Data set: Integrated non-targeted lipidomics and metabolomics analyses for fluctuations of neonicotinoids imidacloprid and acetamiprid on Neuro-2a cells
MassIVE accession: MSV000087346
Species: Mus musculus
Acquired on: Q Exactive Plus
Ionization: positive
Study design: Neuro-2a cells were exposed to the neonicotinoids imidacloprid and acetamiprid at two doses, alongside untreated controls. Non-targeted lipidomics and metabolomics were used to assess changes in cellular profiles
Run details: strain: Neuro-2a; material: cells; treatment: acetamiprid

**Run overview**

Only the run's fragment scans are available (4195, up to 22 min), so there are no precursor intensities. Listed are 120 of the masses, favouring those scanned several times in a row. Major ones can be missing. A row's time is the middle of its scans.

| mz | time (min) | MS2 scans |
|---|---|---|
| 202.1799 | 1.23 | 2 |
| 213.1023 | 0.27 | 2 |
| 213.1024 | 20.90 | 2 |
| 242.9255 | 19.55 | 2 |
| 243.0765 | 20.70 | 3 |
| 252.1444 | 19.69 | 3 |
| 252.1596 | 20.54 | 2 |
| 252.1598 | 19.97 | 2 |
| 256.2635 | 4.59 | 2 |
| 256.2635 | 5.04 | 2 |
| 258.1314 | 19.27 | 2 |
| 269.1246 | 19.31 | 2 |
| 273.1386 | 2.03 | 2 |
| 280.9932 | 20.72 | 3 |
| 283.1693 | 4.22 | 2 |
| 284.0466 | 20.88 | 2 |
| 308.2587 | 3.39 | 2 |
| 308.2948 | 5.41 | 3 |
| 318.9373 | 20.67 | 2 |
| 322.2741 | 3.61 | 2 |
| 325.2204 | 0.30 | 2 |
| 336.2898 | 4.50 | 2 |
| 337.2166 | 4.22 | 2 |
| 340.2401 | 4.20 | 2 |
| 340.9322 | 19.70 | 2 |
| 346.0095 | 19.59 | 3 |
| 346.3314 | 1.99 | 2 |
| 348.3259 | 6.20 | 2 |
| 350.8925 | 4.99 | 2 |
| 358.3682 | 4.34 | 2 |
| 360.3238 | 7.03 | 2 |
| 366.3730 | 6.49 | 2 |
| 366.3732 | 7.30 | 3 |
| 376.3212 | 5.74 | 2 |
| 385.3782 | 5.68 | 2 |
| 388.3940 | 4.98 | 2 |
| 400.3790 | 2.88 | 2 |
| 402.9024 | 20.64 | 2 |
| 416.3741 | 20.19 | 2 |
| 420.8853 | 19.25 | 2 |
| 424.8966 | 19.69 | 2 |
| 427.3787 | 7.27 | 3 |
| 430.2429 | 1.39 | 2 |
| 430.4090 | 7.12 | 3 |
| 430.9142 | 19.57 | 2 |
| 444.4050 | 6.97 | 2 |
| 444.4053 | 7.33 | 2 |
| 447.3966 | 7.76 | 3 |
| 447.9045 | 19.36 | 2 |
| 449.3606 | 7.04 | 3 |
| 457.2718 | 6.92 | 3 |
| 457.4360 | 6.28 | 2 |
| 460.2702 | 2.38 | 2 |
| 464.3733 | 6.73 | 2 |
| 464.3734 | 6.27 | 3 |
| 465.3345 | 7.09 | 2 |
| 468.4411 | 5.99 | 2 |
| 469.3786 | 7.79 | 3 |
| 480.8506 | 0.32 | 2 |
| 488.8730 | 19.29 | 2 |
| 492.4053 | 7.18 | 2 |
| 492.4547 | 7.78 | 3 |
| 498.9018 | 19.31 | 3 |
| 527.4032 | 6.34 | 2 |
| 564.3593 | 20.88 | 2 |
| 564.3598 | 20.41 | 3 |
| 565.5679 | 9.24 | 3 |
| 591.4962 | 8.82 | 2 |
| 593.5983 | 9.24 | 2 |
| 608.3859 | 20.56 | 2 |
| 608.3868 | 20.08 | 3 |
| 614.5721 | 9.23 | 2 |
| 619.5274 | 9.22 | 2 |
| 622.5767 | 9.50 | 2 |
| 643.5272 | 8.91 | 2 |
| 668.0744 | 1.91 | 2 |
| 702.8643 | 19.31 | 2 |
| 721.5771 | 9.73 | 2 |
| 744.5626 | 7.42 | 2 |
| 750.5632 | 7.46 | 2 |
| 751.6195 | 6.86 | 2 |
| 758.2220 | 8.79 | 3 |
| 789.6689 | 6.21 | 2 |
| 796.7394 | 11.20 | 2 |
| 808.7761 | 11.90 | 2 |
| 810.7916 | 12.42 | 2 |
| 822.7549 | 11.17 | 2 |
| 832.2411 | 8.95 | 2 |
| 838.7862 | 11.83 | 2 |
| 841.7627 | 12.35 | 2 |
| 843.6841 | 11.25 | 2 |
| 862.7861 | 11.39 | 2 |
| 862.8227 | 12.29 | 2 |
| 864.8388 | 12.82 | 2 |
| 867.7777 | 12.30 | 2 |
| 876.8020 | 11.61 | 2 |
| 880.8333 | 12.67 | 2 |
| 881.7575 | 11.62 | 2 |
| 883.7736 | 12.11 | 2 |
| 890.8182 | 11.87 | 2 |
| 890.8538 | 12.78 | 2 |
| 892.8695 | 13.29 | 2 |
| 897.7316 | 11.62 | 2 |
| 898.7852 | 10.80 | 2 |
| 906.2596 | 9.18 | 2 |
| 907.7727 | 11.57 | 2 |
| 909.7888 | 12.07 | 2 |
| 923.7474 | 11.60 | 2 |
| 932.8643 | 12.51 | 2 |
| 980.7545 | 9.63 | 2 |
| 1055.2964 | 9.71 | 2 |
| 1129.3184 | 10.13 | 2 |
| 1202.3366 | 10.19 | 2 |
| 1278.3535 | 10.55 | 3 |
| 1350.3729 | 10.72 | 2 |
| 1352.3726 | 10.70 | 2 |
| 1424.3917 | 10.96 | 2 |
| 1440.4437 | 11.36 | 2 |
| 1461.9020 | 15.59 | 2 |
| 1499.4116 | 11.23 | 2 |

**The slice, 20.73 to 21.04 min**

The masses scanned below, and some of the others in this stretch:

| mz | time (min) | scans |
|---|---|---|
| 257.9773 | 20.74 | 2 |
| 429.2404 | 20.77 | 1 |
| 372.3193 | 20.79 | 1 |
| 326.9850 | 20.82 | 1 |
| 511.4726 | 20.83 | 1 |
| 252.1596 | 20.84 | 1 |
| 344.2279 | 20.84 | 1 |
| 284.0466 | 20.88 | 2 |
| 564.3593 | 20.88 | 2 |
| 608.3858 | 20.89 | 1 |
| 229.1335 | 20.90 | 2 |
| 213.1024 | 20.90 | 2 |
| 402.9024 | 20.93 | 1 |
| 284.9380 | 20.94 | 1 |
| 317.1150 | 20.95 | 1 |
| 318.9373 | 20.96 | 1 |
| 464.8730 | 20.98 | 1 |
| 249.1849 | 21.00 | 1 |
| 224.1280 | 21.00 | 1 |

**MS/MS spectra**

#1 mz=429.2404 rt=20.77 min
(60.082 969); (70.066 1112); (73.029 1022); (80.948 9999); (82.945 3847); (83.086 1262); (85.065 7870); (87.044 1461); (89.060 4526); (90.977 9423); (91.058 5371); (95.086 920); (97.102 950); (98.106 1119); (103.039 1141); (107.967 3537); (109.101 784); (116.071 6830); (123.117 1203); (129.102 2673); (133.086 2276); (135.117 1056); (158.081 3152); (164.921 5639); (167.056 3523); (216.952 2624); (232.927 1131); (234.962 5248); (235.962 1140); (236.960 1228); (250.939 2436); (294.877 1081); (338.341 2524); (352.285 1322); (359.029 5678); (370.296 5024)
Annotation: Small ions: 135.117 C10H15+, 133.086 C6H13O3+, 129.102 C6H13N2O+, 116.071 C5H10NO2+, 109.101 C8H13+, 103.039 C4H7O3+, 97.102 C7H13+, 95.086 C7H11+, 89.060 C4H9O2+, 87.044 C4H7O2+, 85.065 C5H9O+, 83.086 C6H11+, 73.029 C3H5O2+, 60.082 C3H10N+. Commonly read as 133.086 (polyethylene glycol unit), 89.060 (polyethylene glycol unit), though other structures fit. No formula scored well. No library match.

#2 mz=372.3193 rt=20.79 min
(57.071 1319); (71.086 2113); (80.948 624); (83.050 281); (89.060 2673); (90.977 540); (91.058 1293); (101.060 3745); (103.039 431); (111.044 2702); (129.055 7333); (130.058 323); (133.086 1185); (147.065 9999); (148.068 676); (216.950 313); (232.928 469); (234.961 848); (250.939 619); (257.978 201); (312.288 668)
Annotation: Small ions: 133.086 C6H13O3+, 129.055 C6H9O3+, 111.044 C6H7O2+, 101.060 C5H9O2+, 89.060 C4H9O2+, 71.086 C5H11+. Commonly read as 89.060 (polyethylene glycol unit), though other structures fit. No formula scored well. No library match.

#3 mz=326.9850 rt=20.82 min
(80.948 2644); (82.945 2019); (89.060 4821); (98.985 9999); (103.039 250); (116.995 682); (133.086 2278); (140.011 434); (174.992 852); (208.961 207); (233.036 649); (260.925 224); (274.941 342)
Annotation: Small ions: 89.060 C4H9O2+. Commonly read as 89.060 (polyethylene glycol unit), though other structures fit. No formula scored well. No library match.

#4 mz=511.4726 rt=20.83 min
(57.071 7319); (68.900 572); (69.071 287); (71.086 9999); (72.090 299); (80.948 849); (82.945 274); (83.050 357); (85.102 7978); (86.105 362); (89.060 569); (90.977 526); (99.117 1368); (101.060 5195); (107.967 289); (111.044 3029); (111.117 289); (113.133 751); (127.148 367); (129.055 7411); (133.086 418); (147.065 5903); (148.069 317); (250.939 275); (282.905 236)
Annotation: The ion is C32H63O4+. Confidence 0.93. Likely class: Fatty Acyls. This scan alone may not settle the call.
Peak formulas, by exact mass: 57.071 = C4H9+ | 71.086 = C5H11+ | 85.102 = C6H13+ | 99.117 = C7H15+ | 101.060 = C5H9O2+ | 111.044 = C6H7O2+ | 113.133 = C8H17+ | 129.055 = C6H9O3+ | 147.065 = C6H11O4+

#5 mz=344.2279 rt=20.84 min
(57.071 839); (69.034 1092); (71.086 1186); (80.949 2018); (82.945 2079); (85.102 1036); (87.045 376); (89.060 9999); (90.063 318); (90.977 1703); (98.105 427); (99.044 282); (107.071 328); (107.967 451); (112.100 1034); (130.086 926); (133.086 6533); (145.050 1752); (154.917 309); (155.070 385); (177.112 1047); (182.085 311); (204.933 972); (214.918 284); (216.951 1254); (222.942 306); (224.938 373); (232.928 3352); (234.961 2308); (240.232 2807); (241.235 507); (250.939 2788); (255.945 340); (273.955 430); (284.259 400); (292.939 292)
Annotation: [M+NH4]+ of C14H30O8; best candidate, uncertain: heptaethylene glycol, OCCOCCOCCOCCOCCOCCOCCO. Confidence 0.67.
Chance of each structure for C14H30O8 [M+NH4]+: heptaethylene glycol, OCCOCCOCCOCCOCCOCCOCCO: 0.67 | not listed: 0.33
Peak formulas, by exact mass: 57.071 = C4H9+ | 69.034 = C4H5O+ | 71.086 = C5H11+ | 85.102 = C6H13+ | 89.060 = C4H9O2+ | 133.086 = C6H13O3+ | 145.050 = C6H9O4+ | 177.112 = C8H17O4+

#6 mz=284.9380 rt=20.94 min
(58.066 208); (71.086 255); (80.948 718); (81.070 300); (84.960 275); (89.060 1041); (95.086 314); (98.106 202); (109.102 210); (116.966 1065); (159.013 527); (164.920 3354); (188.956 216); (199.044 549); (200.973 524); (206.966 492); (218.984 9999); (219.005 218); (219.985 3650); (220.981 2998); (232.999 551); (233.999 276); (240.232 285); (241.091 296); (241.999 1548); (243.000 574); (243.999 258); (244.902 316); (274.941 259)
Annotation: Reads as inorganic or metal-containing ion. Confidence 0.80.

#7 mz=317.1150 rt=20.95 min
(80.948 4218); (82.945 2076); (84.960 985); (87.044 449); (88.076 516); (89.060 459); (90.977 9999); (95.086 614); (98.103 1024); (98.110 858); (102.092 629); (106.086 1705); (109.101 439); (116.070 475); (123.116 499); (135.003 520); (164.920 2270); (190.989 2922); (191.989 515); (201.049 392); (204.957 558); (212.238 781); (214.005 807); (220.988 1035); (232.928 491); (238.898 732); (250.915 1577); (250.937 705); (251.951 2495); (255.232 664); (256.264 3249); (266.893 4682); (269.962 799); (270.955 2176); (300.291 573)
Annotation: Small ions: 106.086 C4H12NO2+, 102.092 C5H12NO+, 95.086 C7H11+, 88.076 C4H10NO+. No formula scored well. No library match.

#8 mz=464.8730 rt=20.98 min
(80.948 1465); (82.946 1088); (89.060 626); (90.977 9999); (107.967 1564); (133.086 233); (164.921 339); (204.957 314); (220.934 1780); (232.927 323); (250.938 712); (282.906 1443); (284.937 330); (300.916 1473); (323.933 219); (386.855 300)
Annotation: Reads as inorganic or metal-containing ion. Confidence 0.80.

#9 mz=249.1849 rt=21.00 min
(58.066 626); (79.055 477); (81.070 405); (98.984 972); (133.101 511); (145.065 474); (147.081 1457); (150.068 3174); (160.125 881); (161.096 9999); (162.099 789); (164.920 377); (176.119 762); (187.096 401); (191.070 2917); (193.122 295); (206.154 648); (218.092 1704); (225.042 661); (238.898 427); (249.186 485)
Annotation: Ion C16H25O2+, likely [M+H]+ of C16H24O2; structure open. Confidence 0.82.
Peak formulas, by exact mass: 79.055 = C6H7+ | 81.070 = C6H9+ | 133.101 = C10H13+ | 147.081 = C10H11O+ | 150.068 = C9H10O2+• | 161.096 = C11H13O+ (C5H12O lost) | 249.186 = C16H25O2+ precursor

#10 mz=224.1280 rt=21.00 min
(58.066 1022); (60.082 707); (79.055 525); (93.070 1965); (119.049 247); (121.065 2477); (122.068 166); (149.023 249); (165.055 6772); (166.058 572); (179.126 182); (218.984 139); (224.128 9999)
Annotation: The ion is C12H18NO3+. Confidence 1.00.
Chance of each structure for C12H18NO3 [M]+: tyrosine betaine, C[N+](C)(C)C(Cc1ccc(O)cc1)C(=O)O: 0.10 | C[N+](C)(C)CC(OC(=O)O)c1ccccc1 (in silico): 0.05 | not listed: 0.85
Peak formulas, by exact mass: 58.066 = C3H8N+ | 60.082 = C3H10N+ | 79.055 = C6H7+ | 93.070 = C7H9+ | 121.065 = C8H9O+ | 165.055 = C9H9O3+ (C3H9N lost) | 224.128 = C12H18NO3+ precursor

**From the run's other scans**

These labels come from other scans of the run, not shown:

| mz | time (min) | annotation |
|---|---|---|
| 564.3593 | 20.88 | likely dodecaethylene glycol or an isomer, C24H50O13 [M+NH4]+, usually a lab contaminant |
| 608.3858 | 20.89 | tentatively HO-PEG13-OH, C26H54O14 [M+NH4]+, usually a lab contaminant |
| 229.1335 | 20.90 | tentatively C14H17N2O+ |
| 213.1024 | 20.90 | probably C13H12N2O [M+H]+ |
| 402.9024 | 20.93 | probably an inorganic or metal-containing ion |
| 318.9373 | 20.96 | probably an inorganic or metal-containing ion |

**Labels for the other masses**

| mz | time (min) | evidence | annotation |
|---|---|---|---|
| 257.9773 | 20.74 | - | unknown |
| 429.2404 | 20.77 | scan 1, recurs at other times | unknown (perhaps background, or a peak's tail) |
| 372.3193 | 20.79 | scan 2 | unknown |
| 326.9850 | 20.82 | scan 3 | unknown |
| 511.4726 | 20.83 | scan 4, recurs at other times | probably C32H63O4+ (perhaps background, or a peak's tail) |
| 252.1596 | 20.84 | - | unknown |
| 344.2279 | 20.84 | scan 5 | tentatively heptaethylene glycol, C14H30O8 [M+NH4]+, usually a lab contaminant |
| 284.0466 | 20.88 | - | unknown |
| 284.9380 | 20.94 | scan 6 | probably an inorganic or metal-containing ion |
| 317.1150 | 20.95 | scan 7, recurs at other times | unknown (perhaps background, or a peak's tail) |
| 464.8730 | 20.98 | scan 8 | probably an inorganic or metal-containing ion |
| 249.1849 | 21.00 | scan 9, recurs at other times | probably C16H24O2 [M+H]+ (perhaps background, or a peak's tail) |
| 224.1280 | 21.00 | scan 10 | C12H18NO3+ |